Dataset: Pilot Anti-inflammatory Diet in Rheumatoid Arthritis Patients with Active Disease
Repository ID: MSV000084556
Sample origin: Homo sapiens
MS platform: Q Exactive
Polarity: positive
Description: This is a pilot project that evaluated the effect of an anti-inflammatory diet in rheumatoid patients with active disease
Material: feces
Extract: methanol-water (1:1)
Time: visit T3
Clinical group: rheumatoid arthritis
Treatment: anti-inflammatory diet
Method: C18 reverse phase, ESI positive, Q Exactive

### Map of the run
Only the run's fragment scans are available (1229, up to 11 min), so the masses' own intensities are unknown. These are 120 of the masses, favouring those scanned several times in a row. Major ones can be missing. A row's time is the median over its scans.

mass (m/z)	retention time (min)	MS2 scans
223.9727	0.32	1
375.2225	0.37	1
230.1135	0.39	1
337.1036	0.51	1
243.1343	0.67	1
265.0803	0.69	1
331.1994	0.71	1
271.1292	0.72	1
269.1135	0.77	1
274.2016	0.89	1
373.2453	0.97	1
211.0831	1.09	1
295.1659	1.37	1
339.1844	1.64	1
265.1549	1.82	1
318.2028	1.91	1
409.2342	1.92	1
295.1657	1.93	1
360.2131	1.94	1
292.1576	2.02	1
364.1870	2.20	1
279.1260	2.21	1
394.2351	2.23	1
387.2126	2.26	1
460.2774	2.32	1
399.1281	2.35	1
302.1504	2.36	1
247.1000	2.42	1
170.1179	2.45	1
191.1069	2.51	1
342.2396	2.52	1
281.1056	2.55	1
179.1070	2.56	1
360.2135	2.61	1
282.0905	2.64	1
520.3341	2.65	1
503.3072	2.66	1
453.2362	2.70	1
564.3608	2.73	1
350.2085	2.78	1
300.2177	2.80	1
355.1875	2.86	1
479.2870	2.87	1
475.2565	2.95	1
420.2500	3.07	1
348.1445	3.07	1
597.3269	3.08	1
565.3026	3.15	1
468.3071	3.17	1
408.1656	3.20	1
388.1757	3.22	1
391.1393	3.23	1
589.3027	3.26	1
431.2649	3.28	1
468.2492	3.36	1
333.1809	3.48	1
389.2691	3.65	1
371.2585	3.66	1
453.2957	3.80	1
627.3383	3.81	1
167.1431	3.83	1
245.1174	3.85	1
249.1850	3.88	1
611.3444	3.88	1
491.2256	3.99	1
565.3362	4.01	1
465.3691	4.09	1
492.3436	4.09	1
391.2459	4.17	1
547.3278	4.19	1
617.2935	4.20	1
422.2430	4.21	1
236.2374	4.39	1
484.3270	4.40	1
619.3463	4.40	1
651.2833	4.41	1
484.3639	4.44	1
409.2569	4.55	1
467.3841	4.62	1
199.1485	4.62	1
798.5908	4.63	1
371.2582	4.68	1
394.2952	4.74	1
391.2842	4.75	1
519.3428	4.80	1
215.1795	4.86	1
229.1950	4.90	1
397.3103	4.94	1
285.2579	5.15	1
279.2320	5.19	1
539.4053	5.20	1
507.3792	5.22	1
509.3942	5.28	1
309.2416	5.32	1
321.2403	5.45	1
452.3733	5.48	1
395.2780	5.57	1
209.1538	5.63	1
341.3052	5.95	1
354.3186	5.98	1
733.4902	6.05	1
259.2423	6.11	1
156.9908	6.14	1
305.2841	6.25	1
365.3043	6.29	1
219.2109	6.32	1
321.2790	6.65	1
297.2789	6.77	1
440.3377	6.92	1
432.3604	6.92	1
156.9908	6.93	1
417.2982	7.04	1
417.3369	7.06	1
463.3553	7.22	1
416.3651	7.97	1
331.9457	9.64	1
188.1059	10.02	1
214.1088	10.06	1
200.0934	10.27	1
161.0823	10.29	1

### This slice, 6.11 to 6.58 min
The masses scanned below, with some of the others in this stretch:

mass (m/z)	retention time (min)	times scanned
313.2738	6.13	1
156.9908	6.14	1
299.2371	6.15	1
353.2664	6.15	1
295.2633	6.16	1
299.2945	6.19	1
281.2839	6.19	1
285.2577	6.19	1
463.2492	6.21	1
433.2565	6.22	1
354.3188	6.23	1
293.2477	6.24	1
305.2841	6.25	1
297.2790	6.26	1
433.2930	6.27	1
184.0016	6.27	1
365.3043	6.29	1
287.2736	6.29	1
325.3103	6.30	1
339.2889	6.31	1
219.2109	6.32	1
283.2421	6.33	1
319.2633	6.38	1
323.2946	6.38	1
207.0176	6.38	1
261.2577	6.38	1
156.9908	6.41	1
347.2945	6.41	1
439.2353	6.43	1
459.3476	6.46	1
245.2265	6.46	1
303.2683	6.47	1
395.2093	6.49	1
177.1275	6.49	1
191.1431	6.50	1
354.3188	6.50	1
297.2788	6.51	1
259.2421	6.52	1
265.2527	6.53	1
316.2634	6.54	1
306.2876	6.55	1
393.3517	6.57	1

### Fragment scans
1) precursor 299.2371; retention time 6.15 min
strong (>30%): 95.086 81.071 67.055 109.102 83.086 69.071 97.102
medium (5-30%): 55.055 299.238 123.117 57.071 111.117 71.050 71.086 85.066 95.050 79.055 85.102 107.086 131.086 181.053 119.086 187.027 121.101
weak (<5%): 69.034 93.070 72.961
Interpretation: Best ion formula, uncertain: C21H31O+.
Peak formulas, by exact mass: m/z 55.055 C4H7+; m/z 57.071 C4H9+; m/z 67.055 C5H7+; m/z 69.034 C4H5O+; m/z 69.071 C5H9+; m/z 71.050 C4H7O+; m/z 71.086 C5H11+; m/z 79.055 C6H7+; m/z 81.071 C6H9+; m/z 83.086 C6H11+; m/z 85.066 C5H9O+; m/z 85.102 C6H13+; m/z 93.070 C7H9+; m/z 95.050 C6H7O+; m/z 95.086 C7H11+; m/z 97.102 C7H13+; m/z 107.086 C8H11+; m/z 109.102 C8H13+; m/z 111.117 C8H15+; m/z 119.086 C9H11+; m/z 121.101 C9H13+; m/z 123.117 C9H15+; m/z 131.086 C10H11+; m/z 299.238 C21H31O+ (precursor)

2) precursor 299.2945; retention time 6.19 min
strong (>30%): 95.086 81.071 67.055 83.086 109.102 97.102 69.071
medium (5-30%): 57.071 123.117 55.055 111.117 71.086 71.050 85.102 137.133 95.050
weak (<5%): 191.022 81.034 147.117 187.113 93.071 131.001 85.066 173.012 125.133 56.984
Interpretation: Likely formula C19H38O2 ([M+H]+, ion C19H39O2+).
Ranked candidates for C19H38O2 [M+H]+: nonadec-10-ene-1,2-diol, CCCCCCCCC=CCCCCCCCC(O)CO, p=0.07; 10-hydroxynonadecan-2-one, CCCCCCCCCC(O)CCCCCCCC(C)=O, p=0.05; not listed, p=0.88
Peak formulas, by exact mass: m/z 55.055 C4H7+; m/z 57.071 C4H9+; m/z 67.055 C5H7+; m/z 69.071 C5H9+; m/z 71.050 C4H7O+; m/z 71.086 C5H11+; m/z 81.071 C6H9+; m/z 83.086 C6H11+; m/z 85.102 C6H13+; m/z 95.086 C7H11+; m/z 97.102 C7H13+; m/z 109.102 C8H13+; m/z 111.117 C8H15+; m/z 123.117 C9H15+; m/z 137.133 C10H17+

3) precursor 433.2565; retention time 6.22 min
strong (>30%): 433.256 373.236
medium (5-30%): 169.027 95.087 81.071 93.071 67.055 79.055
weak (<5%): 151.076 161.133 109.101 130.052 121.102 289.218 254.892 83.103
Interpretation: Likely formula C23H38O6 ([M+Na]+, ion C23H38NaO6+).
Peak formulas, by exact mass: m/z 67.055 C5H7+; m/z 79.055 C6H7+; m/z 81.071 C6H9+; m/z 93.071 C7H9+; m/z 95.087 C7H11+; m/z 109.101 C8H13+; m/z 121.102 C9H13+; m/z 151.076 C9H11O2+; m/z 161.133 C12H17+; m/z 289.218 C19H29O2+; m/z 373.236 C21H34NaO4+; m/z 433.256 C23H38NaO6+ (precursor)

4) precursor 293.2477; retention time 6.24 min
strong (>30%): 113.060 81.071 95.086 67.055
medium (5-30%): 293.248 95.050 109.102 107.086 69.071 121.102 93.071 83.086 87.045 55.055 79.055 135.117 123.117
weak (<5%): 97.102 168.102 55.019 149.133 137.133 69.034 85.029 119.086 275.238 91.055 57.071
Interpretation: Composition C19H33O2+; not identified further.
Ranked candidates for C19H32O2 [M+H]+: 1-hydroxynonadeca-2,5,10-trien-4-one, CCCCCCCCC=CCCCC=CC(=O)C=CCO, p=0.08; not listed, p=0.92
Peak formulas, by exact mass: m/z 55.019 C3H3O+; m/z 55.055 C4H7+; m/z 67.055 C5H7+; m/z 69.071 C5H9+; m/z 79.055 C6H7+; m/z 81.071 C6H9+; m/z 83.086 C6H11+; m/z 87.045 C4H7O2+; m/z 93.071 C7H9+; m/z 95.050 C6H7O+; m/z 95.086 C7H11+; m/z 97.102 C7H13+; m/z 107.086 C8H11+; m/z 109.102 C8H13+; m/z 113.060 C6H9O2+; m/z 121.102 C9H13+; m/z 123.117 C9H15+; m/z 135.117 C10H15+; m/z 149.133 C11H17+; m/z 293.248 C19H33O2+ (precursor)

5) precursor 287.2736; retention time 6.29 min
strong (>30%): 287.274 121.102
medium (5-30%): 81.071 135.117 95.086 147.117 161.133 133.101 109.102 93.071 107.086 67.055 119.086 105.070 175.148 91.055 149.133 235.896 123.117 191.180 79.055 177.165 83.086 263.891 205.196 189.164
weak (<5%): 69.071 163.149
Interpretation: Composition C21H35+; not identified further.
Peak formulas, by exact mass: m/z 67.055 C5H7+; m/z 69.071 C5H9+; m/z 79.055 C6H7+; m/z 81.071 C6H9+; m/z 83.086 C6H11+; m/z 91.055 C7H7+; m/z 93.071 C7H9+; m/z 95.086 C7H11+; m/z 105.070 C8H9+; m/z 107.086 C8H11+; m/z 109.102 C8H13+; m/z 119.086 C9H11+; m/z 121.102 C9H13+; m/z 123.117 C9H15+; m/z 133.101 C10H13+; m/z 135.117 C10H15+; m/z 147.117 C11H15+; m/z 149.133 C11H17+; m/z 161.133 C12H17+; m/z 163.149 C12H19+; m/z 175.148 C13H19+; m/z 177.165 C13H21+; m/z 189.164 C14H21+; m/z 191.180 C14H23+; m/z 205.196 C15H25+; m/z 287.274 C21H35+ (precursor)

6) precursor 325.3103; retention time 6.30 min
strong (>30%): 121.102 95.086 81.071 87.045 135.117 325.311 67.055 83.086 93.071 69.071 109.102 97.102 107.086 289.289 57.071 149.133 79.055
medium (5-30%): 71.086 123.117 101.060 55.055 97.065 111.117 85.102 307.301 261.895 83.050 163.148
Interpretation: A weak lead: FA 21:1, C21H40O2, [M+H]+.
Peak formulas, by exact mass: m/z 55.055 C4H7+; m/z 57.071 C4H9+; m/z 67.055 C5H7+; m/z 69.071 C5H9+; m/z 71.086 C5H11+; m/z 79.055 C6H7+; m/z 81.071 C6H9+; m/z 83.050 C5H7O+; m/z 83.086 C6H11+; m/z 85.102 C6H13+; m/z 87.045 C4H7O2+; m/z 93.071 C7H9+; m/z 95.086 C7H11+; m/z 97.065 C6H9O+; m/z 97.102 C7H13+; m/z 101.060 C5H9O2+; m/z 107.086 C8H11+; m/z 109.102 C8H13+; m/z 111.117 C8H15+; m/z 121.102 C9H13+; m/z 123.117 C9H15+; m/z 135.117 C10H15+; m/z 149.133 C11H17+; m/z 163.148 C12H19+; m/z 289.289 C21H37+; m/z 307.301 C21H39O+; m/z 325.311 C21H41O2+ (precursor)

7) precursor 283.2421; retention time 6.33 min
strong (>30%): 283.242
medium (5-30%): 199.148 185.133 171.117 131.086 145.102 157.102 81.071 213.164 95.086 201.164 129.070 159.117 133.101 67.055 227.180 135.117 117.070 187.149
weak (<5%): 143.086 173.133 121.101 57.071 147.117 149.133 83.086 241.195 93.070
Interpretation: Composition C21H31+; not identified further.
Peak formulas, by exact mass: m/z 57.071 C4H9+; m/z 67.055 C5H7+; m/z 81.071 C6H9+; m/z 83.086 C6H11+; m/z 93.070 C7H9+; m/z 95.086 C7H11+; m/z 117.070 C9H9+; m/z 121.101 C9H13+; m/z 129.070 C10H9+; m/z 131.086 C10H11+; m/z 133.101 C10H13+; m/z 135.117 C10H15+; m/z 143.086 C11H11+; m/z 145.102 C11H13+; m/z 147.117 C11H15+; m/z 149.133 C11H17+; m/z 157.102 C12H13+; m/z 159.117 C12H15+; m/z 171.117 C13H15+; m/z 173.133 C13H17+; m/z 185.133 C14H17+; m/z 187.149 C14H19+; m/z 199.148 C15H19+; m/z 201.164 C15H21+; m/z 213.164 C16H21+; m/z 227.180 C17H23+; m/z 283.242 C21H31+ (precursor)

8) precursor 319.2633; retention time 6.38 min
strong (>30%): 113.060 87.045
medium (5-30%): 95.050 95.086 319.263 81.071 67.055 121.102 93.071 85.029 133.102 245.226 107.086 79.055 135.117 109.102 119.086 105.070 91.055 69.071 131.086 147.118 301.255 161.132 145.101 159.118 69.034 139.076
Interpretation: Composition C21H35O2+; not identified further.
Peak formulas, by exact mass: m/z 67.055 C5H7+; m/z 69.034 C4H5O+; m/z 69.071 C5H9+; m/z 79.055 C6H7+; m/z 81.071 C6H9+; m/z 85.029 C4H5O2+; m/z 87.045 C4H7O2+; m/z 91.055 C7H7+; m/z 93.071 C7H9+; m/z 95.050 C6H7O+; m/z 95.086 C7H11+; m/z 105.070 C8H9+; m/z 107.086 C8H11+; m/z 109.102 C8H13+; m/z 113.060 C6H9O2+; m/z 119.086 C9H11+; m/z 121.102 C9H13+; m/z 131.086 C10H11+; m/z 133.102 C10H13+; m/z 135.117 C10H15+; m/z 139.076 C8H11O2+; m/z 145.101 C11H13+; m/z 147.118 C11H15+; m/z 159.118 C12H15+; m/z 161.132 C12H17+; m/z 245.226 C18H29+; m/z 301.255 C21H33O+; m/z 319.263 C21H35O2+ (precursor)

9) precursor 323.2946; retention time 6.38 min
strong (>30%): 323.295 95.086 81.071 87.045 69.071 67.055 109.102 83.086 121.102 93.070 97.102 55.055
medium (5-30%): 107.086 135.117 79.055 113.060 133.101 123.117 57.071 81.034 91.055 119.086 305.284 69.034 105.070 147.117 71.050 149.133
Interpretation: Composition C21H39O2+; not identified further. Class: Fatty Acyls.
Peak formulas, by exact mass: m/z 55.055 C4H7+; m/z 57.071 C4H9+; m/z 67.055 C5H7+; m/z 69.034 C4H5O+; m/z 69.071 C5H9+; m/z 71.050 C4H7O+; m/z 79.055 C6H7+; m/z 81.034 C5H5O+; m/z 81.071 C6H9+; m/z 83.086 C6H11+; m/z 87.045 C4H7O2+; m/z 91.055 C7H7+; m/z 93.070 C7H9+; m/z 95.086 C7H11+; m/z 97.102 C7H13+; m/z 105.070 C8H9+; m/z 107.086 C8H11+; m/z 109.102 C8H13+; m/z 113.060 C6H9O2+; m/z 119.086 C9H11+; m/z 121.102 C9H13+; m/z 123.117 C9H15+; m/z 133.101 C10H13+; m/z 135.117 C10H15+; m/z 147.117 C11H15+; m/z 149.133 C11H17+; m/z 305.284 C21H37O+; m/z 323.295 C21H39O2+ (precursor)

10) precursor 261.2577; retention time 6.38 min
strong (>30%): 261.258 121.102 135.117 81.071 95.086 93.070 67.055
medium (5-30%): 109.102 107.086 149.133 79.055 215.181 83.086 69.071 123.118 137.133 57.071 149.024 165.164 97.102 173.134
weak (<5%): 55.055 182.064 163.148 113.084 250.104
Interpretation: Composition C19H33+; not identified further.
Peak formulas, by exact mass: m/z 55.055 C4H7+; m/z 57.071 C4H9+; m/z 67.055 C5H7+; m/z 69.071 C5H9+; m/z 79.055 C6H7+; m/z 81.071 C6H9+; m/z 83.086 C6H11+; m/z 93.070 C7H9+; m/z 95.086 C7H11+; m/z 97.102 C7H13+; m/z 107.086 C8H11+; m/z 109.102 C8H13+; m/z 121.102 C9H13+; m/z 123.118 C9H15+; m/z 135.117 C10H15+; m/z 137.133 C10H17+; m/z 149.133 C11H17+; m/z 163.148 C12H19+; m/z 165.164 C12H21+; m/z 261.258 C19H33+ (precursor)

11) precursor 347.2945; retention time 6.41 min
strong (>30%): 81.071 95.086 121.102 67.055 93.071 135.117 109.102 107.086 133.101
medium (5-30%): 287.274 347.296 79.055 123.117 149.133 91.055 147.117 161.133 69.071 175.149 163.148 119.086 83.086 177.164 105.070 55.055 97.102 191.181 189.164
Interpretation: Probably FA 23:4, C23H38O2, as [M+H]+.
Peak formulas, by exact mass: m/z 55.055 C4H7+; m/z 67.055 C5H7+; m/z 69.071 C5H9+; m/z 79.055 C6H7+; m/z 81.071 C6H9+; m/z 83.086 C6H11+; m/z 91.055 C7H7+; m/z 93.071 C7H9+; m/z 95.086 C7H11+; m/z 97.102 C7H13+; m/z 105.070 C8H9+; m/z 107.086 C8H11+; m/z 109.102 C8H13+; m/z 119.086 C9H11+; m/z 121.102 C9H13+; m/z 123.117 C9H15+; m/z 133.101 C10H13+; m/z 135.117 C10H15+; m/z 147.117 C11H15+; m/z 149.133 C11H17+; m/z 161.133 C12H17+; m/z 163.148 C12H19+; m/z 175.149 C13H19+; m/z 177.164 C13H21+; m/z 189.164 C14H21+; m/z 191.181 C14H23+; m/z 287.274 C21H35+; m/z 347.296 C23H39O2+ (precursor)

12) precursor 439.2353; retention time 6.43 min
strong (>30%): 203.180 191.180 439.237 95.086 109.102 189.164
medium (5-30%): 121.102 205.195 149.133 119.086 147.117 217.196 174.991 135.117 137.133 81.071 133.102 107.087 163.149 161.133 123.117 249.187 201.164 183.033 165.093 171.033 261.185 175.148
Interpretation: Fragments with one fitting formula: 163.149 C12H19+, 161.133 C12H17+, 149.133 C11H17+, 147.117 C11H15+, 137.133 C10H17+, 135.117 C10H15+, 123.117 C9H15+, 121.102 C9H13+, 119.086 C9H11+, 109.102 C8H13+, 95.086 C7H11+. No confident formula. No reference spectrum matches.

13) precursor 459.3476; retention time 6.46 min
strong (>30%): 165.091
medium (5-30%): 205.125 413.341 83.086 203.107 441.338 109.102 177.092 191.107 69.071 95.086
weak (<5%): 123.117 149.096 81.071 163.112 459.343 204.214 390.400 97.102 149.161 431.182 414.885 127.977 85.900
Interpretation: Composition C29H47O4+; not identified further. Class: Prenol lipids.
Peak formulas, by exact mass: m/z 69.071 C5H9+; m/z 81.071 C6H9+; m/z 83.086 C6H11+; m/z 95.086 C7H11+; m/z 109.102 C8H13+; m/z 123.117 C9H15+; m/z 149.096 C10H13O+; m/z 163.112 C11H15O+; m/z 165.091 C10H13O2+; m/z 177.092 C11H13O2+; m/z 191.107 C12H15O2+; m/z 203.107 C13H15O2+; m/z 413.341 C28H45O2+; m/z 441.338 C29H45O3+

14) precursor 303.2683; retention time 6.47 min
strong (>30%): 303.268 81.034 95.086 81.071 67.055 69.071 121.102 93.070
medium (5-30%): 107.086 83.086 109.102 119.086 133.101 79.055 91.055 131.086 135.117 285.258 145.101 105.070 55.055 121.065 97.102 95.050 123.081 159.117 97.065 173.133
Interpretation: Composition C21H35O+; not identified further.
Peak formulas, by exact mass: m/z 55.055 C4H7+; m/z 67.055 C5H7+; m/z 69.071 C5H9+; m/z 79.055 C6H7+; m/z 81.034 C5H5O+; m/z 81.071 C6H9+; m/z 83.086 C6H11+; m/z 91.055 C7H7+; m/z 93.070 C7H9+; m/z 95.050 C6H7O+; m/z 95.086 C7H11+; m/z 97.065 C6H9O+; m/z 97.102 C7H13+; m/z 105.070 C8H9+; m/z 107.086 C8H11+; m/z 109.102 C8H13+; m/z 119.086 C9H11+; m/z 121.065 C8H9O+; m/z 121.102 C9H13+; m/z 123.081 C8H11O+; m/z 131.086 C10H11+; m/z 133.101 C10H13+; m/z 135.117 C10H15+; m/z 145.101 C11H13+; m/z 159.117 C12H15+; m/z 173.133 C13H17+; m/z 285.258 C21H33+; m/z 303.268 C21H35O+ (precursor)

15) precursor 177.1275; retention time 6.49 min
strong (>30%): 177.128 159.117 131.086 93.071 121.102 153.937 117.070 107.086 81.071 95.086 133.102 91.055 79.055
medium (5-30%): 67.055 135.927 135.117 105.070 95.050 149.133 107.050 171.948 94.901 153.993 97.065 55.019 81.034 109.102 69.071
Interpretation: Composition C12H17O+; not identified further.
Peak formulas, by exact mass: m/z 55.019 C3H3O+; m/z 67.055 C5H7+; m/z 69.071 C5H9+; m/z 79.055 C6H7+; m/z 81.034 C5H5O+; m/z 81.071 C6H9+; m/z 91.055 C7H7+; m/z 93.071 C7H9+; m/z 95.050 C6H7O+; m/z 95.086 C7H11+; m/z 97.065 C6H9O+; m/z 105.070 C8H9+; m/z 107.050 C7H7O+; m/z 107.086 C8H11+; m/z 109.102 C8H13+; m/z 117.070 C9H9+; m/z 121.102 C9H13+; m/z 131.086 C10H11+; m/z 133.102 C10H13+; m/z 135.117 C10H15+; m/z 149.133 C11H17+; m/z 159.117 C12H15+; m/z 177.128 C12H17O+ (precursor)

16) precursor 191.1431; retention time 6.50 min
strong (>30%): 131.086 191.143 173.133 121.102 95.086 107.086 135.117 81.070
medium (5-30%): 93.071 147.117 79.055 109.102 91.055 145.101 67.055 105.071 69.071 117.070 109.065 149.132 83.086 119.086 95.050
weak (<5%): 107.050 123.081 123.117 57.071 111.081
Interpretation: Composition C13H19O+; not identified further.
Peak formulas, by exact mass: m/z 67.055 C5H7+; m/z 69.071 C5H9+; m/z 79.055 C6H7+; m/z 81.070 C6H9+; m/z 83.086 C6H11+; m/z 91.055 C7H7+; m/z 93.071 C7H9+; m/z 95.050 C6H7O+; m/z 95.086 C7H11+; m/z 105.071 C8H9+; m/z 107.050 C7H7O+; m/z 107.086 C8H11+; m/z 109.065 C7H9O+; m/z 109.102 C8H13+; m/z 117.070 C9H9+; m/z 119.086 C9H11+; m/z 121.102 C9H13+; m/z 123.081 C8H11O+; m/z 123.117 C9H15+; m/z 131.086 C10H11+; m/z 135.117 C10H15+; m/z 145.101 C11H13+; m/z 147.117 C11H15+; m/z 149.132 C11H17+; m/z 173.133 C13H17+; m/z 191.143 C13H19O+ (precursor)

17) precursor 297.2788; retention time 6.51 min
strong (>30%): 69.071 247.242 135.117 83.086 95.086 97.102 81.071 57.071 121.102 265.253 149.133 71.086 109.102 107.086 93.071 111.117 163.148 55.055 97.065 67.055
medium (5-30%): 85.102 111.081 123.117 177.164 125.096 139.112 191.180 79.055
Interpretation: A weak lead: FA 18:1 methyl ester, C19H36O2, [M+H]+.
Peak formulas, by exact mass: m/z 55.055 C4H7+; m/z 57.071 C4H9+; m/z 67.055 C5H7+; m/z 69.071 C5H9+; m/z 71.086 C5H11+; m/z 79.055 C6H7+; m/z 81.071 C6H9+; m/z 83.086 C6H11+; m/z 85.102 C6H13+; m/z 93.071 C7H9+; m/z 95.086 C7H11+; m/z 97.065 C6H9O+; m/z 97.102 C7H13+; m/z 107.086 C8H11+; m/z 109.102 C8H13+; m/z 111.081 C7H11O+; m/z 111.117 C8H15+; m/z 121.102 C9H13+; m/z 123.117 C9H15+; m/z 125.096 C8H13O+; m/z 135.117 C10H15+; m/z 139.112 C9H15O+; m/z 149.133 C11H17+; m/z 163.148 C12H19+; m/z 247.242 C18H31+; m/z 265.253 C18H33O+

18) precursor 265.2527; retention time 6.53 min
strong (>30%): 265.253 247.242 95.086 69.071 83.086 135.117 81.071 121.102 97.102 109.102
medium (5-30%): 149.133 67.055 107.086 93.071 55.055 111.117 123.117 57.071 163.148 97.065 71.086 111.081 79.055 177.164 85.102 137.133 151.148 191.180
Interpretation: Composition C18H33O+; not identified further. Class: Fatty Acyls.
Peak formulas, by exact mass: m/z 55.055 C4H7+; m/z 57.071 C4H9+; m/z 67.055 C5H7+; m/z 69.071 C5H9+; m/z 71.086 C5H11+; m/z 79.055 C6H7+; m/z 81.071 C6H9+; m/z 83.086 C6H11+; m/z 85.102 C6H13+; m/z 93.071 C7H9+; m/z 95.086 C7H11+; m/z 97.065 C6H9O+; m/z 97.102 C7H13+; m/z 107.086 C8H11+; m/z 109.102 C8H13+; m/z 111.081 C7H11O+; m/z 111.117 C8H15+; m/z 121.102 C9H13+; m/z 123.117 C9H15+; m/z 135.117 C10H15+; m/z 137.133 C10H17+; m/z 149.133 C11H17+; m/z 151.148 C11H19+; m/z 163.148 C12H19+; m/z 177.164 C13H21+; m/z 191.180 C14H23+; m/z 247.242 C18H31+; m/z 265.253 C18H33O+ (precursor)

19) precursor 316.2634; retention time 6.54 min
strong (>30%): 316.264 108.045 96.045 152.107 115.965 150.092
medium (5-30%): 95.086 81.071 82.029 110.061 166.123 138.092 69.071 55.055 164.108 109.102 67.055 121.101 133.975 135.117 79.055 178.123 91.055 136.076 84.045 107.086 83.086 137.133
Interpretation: Best ion formula, uncertain: C21H34NO+.
Peak formulas, by exact mass: m/z 55.055 C4H7+; m/z 67.055 C5H7+; m/z 69.071 C5H9+; m/z 79.055 C6H7+; m/z 81.071 C6H9+; m/z 82.029 C4H4NO+; m/z 83.086 C6H11+; m/z 84.045 C4H6NO+; m/z 91.055 C7H7+; m/z 95.086 C7H11+; m/z 96.045 C5H6NO+; m/z 107.086 C8H11+; m/z 108.045 C6H6NO+; m/z 109.102 C8H13+; m/z 110.061 C6H8NO+; m/z 121.101 C9H13+; m/z 135.117 C10H15+; m/z 136.076 C8H10NO+; m/z 137.133 C10H17+; m/z 138.092 C8H12NO+; m/z 150.092 C9H12NO+; m/z 152.107 C9H14NO+; m/z 164.108 C10H14NO+; m/z 166.123 C10H16NO+; m/z 178.123 C11H16NO+; m/z 316.264 C21H34NO+ (precursor)

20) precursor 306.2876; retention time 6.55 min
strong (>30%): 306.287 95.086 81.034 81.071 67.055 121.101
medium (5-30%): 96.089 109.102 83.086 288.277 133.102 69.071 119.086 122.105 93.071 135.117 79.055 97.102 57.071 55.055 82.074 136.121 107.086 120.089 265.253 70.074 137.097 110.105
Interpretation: Neutral losses: H2O to 288.277. Fragments with one fitting formula: 97.102 C7H13+, 95.086 C7H11+, 93.071 C7H9+, 83.086 C6H11+, 81.071 C6H9+, 81.034 C5H5O+, 79.055 C6H7+, 67.055 C5H7+, 57.071 C4H9+. No confident formula. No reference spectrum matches.

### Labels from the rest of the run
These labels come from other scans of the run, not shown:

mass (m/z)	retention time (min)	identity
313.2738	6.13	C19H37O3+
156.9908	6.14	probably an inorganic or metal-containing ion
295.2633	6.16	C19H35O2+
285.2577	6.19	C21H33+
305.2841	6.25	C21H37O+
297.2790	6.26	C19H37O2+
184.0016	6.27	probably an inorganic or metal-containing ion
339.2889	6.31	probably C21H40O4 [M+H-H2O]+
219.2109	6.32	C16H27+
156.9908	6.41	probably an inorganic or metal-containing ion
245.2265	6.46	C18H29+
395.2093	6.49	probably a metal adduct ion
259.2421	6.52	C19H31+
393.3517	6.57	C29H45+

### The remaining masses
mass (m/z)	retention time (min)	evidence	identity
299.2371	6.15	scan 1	tentatively C21H31O+
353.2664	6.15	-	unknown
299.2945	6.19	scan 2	probably C19H38O2 [M+H]+
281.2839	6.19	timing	probably [M+H-H2O]+ of the molecule that gives 299.2945 (C19H38O2)
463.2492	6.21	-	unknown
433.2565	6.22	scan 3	probably C23H38O6 [M+Na]+
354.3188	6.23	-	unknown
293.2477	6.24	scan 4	C19H33O2+
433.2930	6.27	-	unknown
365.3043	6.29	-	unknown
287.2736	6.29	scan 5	C21H35+
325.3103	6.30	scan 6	tentatively FA 21:1, C21H40O2 [M+H]+
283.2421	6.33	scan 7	C21H31+
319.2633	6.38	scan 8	C21H35O2+
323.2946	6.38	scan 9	C21H39O2+
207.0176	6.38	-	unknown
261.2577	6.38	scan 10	C19H33+
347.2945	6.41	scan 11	likely FA 23:4, C23H38O2 [M+H]+
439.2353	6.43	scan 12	unknown
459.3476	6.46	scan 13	C29H47O4+
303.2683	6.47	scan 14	C21H35O+
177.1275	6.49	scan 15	C12H17O+
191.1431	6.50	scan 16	C13H19O+
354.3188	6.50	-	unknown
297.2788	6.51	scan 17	tentatively FA 18:1 methyl ester, C19H36O2 [M+H]+
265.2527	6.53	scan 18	C18H33O+
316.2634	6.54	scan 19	tentatively C21H34NO+
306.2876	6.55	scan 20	unknown

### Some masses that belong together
- At 6.19 min, 2 masses probably come from one molecule, C19H38O2: 299.2945 [M+H]+ and 281.2839 [M+H-H2O]+.